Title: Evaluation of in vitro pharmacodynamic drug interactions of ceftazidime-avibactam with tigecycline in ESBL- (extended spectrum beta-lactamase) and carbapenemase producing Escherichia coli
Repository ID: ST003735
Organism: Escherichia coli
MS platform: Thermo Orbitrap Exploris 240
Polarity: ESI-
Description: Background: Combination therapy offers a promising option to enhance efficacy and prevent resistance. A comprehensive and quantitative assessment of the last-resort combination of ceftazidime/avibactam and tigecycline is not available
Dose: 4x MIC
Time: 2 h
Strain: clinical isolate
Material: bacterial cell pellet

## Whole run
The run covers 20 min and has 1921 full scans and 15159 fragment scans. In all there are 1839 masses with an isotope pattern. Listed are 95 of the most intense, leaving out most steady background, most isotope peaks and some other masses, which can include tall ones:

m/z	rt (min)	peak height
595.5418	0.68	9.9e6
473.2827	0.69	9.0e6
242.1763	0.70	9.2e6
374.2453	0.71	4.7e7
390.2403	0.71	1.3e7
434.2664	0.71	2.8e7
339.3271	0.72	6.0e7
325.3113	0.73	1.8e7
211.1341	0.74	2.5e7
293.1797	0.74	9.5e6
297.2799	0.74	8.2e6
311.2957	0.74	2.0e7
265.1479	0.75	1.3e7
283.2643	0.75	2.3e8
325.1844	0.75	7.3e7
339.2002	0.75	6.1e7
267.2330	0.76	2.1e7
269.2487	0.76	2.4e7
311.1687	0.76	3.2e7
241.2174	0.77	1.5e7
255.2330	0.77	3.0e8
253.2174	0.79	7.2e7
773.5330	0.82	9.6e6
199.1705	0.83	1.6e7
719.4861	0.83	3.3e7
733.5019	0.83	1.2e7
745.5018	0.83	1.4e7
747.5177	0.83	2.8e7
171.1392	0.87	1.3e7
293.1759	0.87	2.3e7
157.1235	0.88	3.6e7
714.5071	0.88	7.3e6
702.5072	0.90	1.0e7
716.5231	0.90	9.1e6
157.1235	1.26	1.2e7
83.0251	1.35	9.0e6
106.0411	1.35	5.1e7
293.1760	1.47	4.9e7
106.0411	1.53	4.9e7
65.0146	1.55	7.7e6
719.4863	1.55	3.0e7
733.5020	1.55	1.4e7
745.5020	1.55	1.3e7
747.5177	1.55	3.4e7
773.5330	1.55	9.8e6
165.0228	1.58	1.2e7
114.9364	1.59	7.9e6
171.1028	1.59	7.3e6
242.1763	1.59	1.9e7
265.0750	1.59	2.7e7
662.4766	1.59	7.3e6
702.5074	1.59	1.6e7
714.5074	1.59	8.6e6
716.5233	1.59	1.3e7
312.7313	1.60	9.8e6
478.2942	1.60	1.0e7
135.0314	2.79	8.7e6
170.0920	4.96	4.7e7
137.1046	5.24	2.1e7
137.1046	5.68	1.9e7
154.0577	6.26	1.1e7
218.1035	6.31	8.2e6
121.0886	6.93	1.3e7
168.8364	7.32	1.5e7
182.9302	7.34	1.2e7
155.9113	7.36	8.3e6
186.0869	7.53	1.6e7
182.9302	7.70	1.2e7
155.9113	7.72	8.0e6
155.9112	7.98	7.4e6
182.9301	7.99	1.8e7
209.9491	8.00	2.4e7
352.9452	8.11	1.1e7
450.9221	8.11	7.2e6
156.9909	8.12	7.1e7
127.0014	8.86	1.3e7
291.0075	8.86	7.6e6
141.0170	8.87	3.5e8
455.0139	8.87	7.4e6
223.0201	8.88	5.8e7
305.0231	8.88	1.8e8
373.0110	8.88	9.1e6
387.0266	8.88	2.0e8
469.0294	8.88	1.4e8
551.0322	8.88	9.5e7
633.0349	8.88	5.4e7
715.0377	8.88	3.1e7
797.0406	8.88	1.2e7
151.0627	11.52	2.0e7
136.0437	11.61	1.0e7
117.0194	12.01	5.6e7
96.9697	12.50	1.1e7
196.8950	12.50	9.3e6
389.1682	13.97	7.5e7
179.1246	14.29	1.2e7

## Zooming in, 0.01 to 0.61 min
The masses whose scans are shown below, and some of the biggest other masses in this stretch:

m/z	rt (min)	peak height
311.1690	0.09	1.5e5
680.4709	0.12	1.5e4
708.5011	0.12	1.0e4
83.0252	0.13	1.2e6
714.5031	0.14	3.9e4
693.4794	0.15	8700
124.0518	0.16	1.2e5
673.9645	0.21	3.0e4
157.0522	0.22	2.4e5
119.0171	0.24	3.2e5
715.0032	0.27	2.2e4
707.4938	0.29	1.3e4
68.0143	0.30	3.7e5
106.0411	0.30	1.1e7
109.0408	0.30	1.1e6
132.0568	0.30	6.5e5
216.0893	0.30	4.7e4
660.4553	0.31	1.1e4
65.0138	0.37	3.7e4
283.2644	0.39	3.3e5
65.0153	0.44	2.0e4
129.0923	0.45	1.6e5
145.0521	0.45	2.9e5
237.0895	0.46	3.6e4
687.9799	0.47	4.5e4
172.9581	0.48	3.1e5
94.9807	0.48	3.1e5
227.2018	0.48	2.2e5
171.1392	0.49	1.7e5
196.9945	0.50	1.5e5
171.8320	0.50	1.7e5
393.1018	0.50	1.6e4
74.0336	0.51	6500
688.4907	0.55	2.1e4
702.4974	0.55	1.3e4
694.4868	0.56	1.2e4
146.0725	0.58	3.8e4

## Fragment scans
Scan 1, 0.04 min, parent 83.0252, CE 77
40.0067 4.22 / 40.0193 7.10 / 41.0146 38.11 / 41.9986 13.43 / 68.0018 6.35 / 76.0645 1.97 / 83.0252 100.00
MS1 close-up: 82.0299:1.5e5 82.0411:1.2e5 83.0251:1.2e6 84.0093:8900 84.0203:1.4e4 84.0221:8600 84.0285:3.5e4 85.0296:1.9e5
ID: Ion C3H3N2O-, likely [M-H]- of C3H4N2O; structure open.
Structure candidates for C3H4N2O [M-H]-, most likely first: N-cyanoacetamide, CC(=O)NC#N, p=0.25; none of these, p=0.75
Fragment ions: m/z 40.0193 C2H2N- loss of HNCO; m/z 41.9986 CNO- loss of C2H3N; m/z 68.0018 C2N2O-•; m/z 83.0252 precursor

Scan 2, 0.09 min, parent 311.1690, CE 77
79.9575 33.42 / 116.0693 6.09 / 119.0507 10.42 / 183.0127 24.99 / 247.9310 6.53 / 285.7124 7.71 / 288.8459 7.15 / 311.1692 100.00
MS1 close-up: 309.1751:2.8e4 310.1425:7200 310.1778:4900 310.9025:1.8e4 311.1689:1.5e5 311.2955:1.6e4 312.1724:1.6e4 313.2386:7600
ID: Ion C17H27O3S-, likely [M-H]- of C17H28O3S; structure open. Class: Benzene and substituted derivatives.
Structure candidates for C17H28O3S [M-H]-, most likely first: 4-undecan-3-ylbenzenesulfonic acid, CCCCCCCCC(CC)c1ccc(S(=O)(=O)O)cc1, p=0.14; 4-undecan-2-ylbenzenesulfonic acid, CCCCCCCCCC(C)c1ccc(S(=O)(=O)O)cc1, p=0.08; none of these, p=0.78
Fragment ions: m/z 119.0507 C8H7O-; m/z 183.0127 C8H7O3S-; m/z 311.1692 precursor

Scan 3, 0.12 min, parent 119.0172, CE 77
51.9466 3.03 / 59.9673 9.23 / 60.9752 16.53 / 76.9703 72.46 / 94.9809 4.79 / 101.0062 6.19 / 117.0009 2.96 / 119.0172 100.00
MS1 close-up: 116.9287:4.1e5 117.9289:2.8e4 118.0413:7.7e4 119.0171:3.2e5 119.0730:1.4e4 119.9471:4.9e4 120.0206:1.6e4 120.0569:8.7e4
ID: Ion formula probably C4H7O2S-. Class: Sulfonyls.
Fragment ions: m/z 60.9752 CHOS- loss of C3H6O; m/z 76.9703 CHO2S- loss of C3H6; m/z 101.0062 C4H5OS- loss of H2O; m/z 119.0172 precursor

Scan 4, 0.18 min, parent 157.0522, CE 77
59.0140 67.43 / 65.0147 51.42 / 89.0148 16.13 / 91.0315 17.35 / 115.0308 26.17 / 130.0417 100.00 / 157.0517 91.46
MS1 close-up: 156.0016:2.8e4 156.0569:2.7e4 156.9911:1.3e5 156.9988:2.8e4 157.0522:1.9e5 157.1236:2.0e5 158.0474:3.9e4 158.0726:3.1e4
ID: Ion C8H5N4-, likely [M-H]- of C8H6N4; structure open.
Structure candidates for C8H6N4 [M-H]-, most likely first: [3-(cyanoamino)phenyl]cyanamide, N#CNc1cccc(NC#N)c1, p=0.05; [2-(cyanoamino)phenyl]cyanamide, N#CNc1ccccc1NC#N, p=0.05; quinoxaline-2,3-diimine, N=C1N=c2ccccc2=NC1=N, p=0.05; [4-(cyanoamino)phenyl]cyanamide, N#CNc1ccc(NC#N)cc1, p=0.04; none of these, p=0.81
Fragment ions: m/z 65.0147 C3HN2- loss of C5H4N2; m/z 130.0417 C7H4N3- loss of HCN; m/z 157.0517 precursor

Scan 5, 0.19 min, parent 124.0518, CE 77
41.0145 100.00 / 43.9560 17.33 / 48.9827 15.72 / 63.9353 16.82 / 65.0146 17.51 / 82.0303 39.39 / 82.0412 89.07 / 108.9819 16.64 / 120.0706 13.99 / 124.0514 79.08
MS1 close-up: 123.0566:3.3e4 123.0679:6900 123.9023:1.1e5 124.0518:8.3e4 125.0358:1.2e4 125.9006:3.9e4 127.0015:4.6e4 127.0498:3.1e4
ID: The ion is C5H6N3O-.
Fragment ions: m/z 65.0146 C3HN2- loss of C2H5NO; m/z 82.0303 C4H4NO- loss of CH2N2; m/z 82.0412 C3H4N3- loss of C2H2O; m/z 124.0514 precursor

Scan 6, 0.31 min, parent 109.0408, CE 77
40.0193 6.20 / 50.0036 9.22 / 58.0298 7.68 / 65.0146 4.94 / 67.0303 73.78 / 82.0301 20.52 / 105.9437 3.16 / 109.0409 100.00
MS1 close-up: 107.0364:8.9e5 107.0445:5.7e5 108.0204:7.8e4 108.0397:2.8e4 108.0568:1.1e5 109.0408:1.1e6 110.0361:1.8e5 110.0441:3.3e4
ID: Ion C5H5N2O-, likely [M-H]- of C5H6N2O; structure open.
Structure candidates for C5H6N2O [M-H]-, most likely first: N-[(Z)-2-cyanoethenyl]acetamide, CC(=O)NC=CC#N, p=0.30; N-(1-cyanoethenyl)acetamide, C=C(C#N)NC(C)=O, p=0.08; none of these, p=0.62
Fragment ions: m/z 40.0193 C2H2N- loss of C3H3NO; m/z 50.0036 C3N- loss of C2H5NO; m/z 65.0146 C3HN2- loss of C2H4O; m/z 67.0303 C3H3N2- loss of C2H2O; m/z 82.0301 C4H4NO- loss of HCN; m/z 109.0409 precursor

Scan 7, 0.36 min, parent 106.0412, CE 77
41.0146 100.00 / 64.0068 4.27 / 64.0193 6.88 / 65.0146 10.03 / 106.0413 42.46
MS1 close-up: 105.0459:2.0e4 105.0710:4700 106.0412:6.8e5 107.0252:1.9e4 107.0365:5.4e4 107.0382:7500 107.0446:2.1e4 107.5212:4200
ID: Ion C5H4N3-, likely [M-H]- of C5H5N3; structure open.
Structure candidates for C5H5N3 [M-H]-, most likely first: 5-ethynyl-1H-imidazol-2-amine, C#Cc1cnc(N)[nH]1, p=0.06; CC(CC#N)=NC#N (in silico), p=0.04; none of these, p=0.90
Fragment ions: m/z 64.0193 C4H2N- loss of CH2N2; m/z 65.0146 C3HN2- loss of C2H3N; m/z 106.0413 precursor

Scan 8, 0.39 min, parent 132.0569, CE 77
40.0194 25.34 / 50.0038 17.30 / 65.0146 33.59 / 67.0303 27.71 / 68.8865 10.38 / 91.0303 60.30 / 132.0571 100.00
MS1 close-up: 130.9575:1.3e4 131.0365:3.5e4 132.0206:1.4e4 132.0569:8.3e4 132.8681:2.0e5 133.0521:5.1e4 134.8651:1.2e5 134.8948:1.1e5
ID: Ion C7H6N3-, likely [M-H]- of C7H7N3; structure open.
Fragment ions: m/z 40.0194 C2H2N- loss of C5H4N2; m/z 50.0038 C3N- loss of C4H6N2; m/z 65.0146 C3HN2- loss of C4H5N; m/z 67.0303 C3H3N2- loss of C4H3N; m/z 91.0303 C5H3N2- loss of C2H3N; m/z 132.0571 precursor

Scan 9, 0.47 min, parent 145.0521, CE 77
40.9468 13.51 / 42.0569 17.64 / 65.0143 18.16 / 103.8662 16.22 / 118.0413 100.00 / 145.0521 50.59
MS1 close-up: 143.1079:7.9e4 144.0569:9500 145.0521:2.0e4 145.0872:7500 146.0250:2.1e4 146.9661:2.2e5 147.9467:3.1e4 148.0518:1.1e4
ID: The ion is C7H5N4-.
Fragment ions: m/z 65.0143 C3HN2- loss of C4H4N2; m/z 118.0413 C6H4N3- loss of HCN; m/z 145.0521 precursor

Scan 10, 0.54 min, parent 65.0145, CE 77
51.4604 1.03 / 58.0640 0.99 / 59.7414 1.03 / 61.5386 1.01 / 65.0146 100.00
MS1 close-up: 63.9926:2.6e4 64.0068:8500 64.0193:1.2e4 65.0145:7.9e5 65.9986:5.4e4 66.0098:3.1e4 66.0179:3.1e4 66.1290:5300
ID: The ion is C3HN2-. This scan alone may not settle the call.

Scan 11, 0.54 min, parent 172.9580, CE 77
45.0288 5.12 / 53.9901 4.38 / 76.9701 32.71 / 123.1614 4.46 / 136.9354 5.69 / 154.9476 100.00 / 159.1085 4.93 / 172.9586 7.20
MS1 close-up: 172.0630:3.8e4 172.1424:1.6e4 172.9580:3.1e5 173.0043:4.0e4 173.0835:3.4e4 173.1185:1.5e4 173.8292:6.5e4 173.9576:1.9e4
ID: Ion formula probably C2H5O5S2-. This scan alone may not settle the call.
Fragment ions: m/z 76.9701 CHO2S- loss of CH4O3S; m/z 154.9476 C2H3O4S2- loss of H2O; m/z 172.9586 precursor

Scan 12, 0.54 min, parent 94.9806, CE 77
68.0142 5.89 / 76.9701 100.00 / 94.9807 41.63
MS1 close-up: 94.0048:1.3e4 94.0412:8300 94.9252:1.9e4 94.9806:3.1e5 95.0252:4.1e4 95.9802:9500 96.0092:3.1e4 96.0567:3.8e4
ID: Ion CH3O3S-, likely [M-H]- of CH4O3S; structure open. This scan alone may not settle the call.
Structure candidates for CH4O3S [M-H]-, most likely first: Methanesulfonic acid, CS(=O)(=O)O, p=0.29; C=S(=O)(O)O, p=0.05; hydroxymethanesulfinic acid, O=S(O)CO, p=0.03; none of these, p=0.63
Fragment ions: m/z 76.9701 CHO2S- loss of H2O; m/z 94.9807 precursor

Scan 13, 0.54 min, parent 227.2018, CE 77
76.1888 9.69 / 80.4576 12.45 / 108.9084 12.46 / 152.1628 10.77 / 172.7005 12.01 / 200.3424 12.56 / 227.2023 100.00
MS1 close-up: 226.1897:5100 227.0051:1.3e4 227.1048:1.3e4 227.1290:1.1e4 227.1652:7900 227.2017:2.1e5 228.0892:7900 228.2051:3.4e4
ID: The ion is C14H27O2-. This scan alone may not settle the call.

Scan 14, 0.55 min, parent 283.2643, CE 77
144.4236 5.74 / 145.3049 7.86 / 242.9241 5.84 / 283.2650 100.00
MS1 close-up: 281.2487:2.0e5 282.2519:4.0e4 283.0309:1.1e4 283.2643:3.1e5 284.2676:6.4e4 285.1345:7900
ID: The ion is C18H35O2-. This scan alone may not settle the call.

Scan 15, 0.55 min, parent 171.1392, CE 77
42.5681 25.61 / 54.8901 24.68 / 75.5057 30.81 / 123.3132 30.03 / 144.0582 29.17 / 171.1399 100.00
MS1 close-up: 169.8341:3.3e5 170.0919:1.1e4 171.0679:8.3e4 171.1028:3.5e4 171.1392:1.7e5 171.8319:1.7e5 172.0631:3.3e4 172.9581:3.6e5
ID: The ion is C10H19O2-. This scan alone may not settle the call.

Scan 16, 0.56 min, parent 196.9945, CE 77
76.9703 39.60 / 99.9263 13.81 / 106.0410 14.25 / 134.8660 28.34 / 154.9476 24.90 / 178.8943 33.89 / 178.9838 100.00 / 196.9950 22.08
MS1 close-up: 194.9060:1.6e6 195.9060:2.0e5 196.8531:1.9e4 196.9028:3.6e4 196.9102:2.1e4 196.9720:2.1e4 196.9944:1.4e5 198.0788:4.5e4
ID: Reads as inorganic or metal-containing ion.

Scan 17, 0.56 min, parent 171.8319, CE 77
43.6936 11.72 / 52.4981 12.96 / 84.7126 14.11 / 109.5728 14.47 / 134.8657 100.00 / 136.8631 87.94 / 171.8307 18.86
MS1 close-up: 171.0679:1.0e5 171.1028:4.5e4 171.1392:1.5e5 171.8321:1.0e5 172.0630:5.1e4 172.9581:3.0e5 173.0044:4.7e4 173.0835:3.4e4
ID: Reads as inorganic or metal-containing ion. This scan alone may not settle the call.

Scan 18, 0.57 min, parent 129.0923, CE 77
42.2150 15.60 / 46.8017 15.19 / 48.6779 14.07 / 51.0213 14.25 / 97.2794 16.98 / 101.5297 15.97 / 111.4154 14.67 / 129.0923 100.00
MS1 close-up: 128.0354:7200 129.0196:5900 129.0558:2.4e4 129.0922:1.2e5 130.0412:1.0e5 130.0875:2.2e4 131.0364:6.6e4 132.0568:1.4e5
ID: The ion is C7H13O2-. This scan alone may not settle the call. Much of the strong signal is not assigned to this ion.

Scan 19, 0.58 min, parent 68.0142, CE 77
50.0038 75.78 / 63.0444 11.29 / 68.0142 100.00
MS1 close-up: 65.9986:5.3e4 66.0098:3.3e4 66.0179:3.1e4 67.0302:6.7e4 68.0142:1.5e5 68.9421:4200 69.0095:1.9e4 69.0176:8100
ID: Ion C3H2NO-, likely [M-H]- of C3H3NO; structure open.
Fragment ions: m/z 50.0038 C3N- loss of H2O; m/z 68.0142 precursor

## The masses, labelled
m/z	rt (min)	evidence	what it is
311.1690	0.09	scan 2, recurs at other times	probably C17H28O3S [M-H]- (perhaps background, or a peak's tail)
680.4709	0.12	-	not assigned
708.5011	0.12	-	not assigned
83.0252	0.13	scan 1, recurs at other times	probably C3H4N2O [M-H]- (perhaps background, or a peak's tail)
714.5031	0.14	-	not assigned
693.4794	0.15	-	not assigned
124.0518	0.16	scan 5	C5H6N3O-
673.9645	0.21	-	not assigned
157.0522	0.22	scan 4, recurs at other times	probably C8H6N4 [M-H]- (perhaps background, or a peak's tail)
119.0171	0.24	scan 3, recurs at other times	tentatively C4H7O2S- (perhaps background, or a peak's tail)
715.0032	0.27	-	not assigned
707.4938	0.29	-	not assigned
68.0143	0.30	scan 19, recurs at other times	probably C3H3NO [M-H]- (perhaps background, or a peak's tail)
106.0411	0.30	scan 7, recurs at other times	probably C5H5N3 [M-H]- (perhaps background, or a peak's tail)
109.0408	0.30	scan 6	probably C5H6N2O [M-H]-
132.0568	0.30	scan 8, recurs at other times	probably C7H7N3 [M-H]- (perhaps background, or a peak's tail)
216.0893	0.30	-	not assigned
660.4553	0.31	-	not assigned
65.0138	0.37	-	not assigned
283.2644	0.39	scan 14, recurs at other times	probably C18H35O2- (perhaps background, or a peak's tail)
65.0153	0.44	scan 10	probably C3HN2-
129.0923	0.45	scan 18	probably C7H13O2- (the spectrum may be mixed)
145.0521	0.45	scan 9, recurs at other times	C7H5N4- (perhaps background, or a peak's tail)
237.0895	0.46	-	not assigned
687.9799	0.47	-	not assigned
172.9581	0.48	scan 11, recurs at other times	tentatively C2H5O5S2- (perhaps background, or a peak's tail)
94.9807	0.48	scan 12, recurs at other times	probably CH4O3S [M-H]- (perhaps background, or a peak's tail)
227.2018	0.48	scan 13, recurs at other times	probably C14H27O2- (perhaps background, or a peak's tail)
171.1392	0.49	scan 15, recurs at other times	probably C10H19O2- (perhaps background, or a peak's tail)
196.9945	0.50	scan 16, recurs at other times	probably an inorganic or metal-containing ion (perhaps background, or a peak's tail)
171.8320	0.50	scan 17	probably an inorganic or metal-containing ion
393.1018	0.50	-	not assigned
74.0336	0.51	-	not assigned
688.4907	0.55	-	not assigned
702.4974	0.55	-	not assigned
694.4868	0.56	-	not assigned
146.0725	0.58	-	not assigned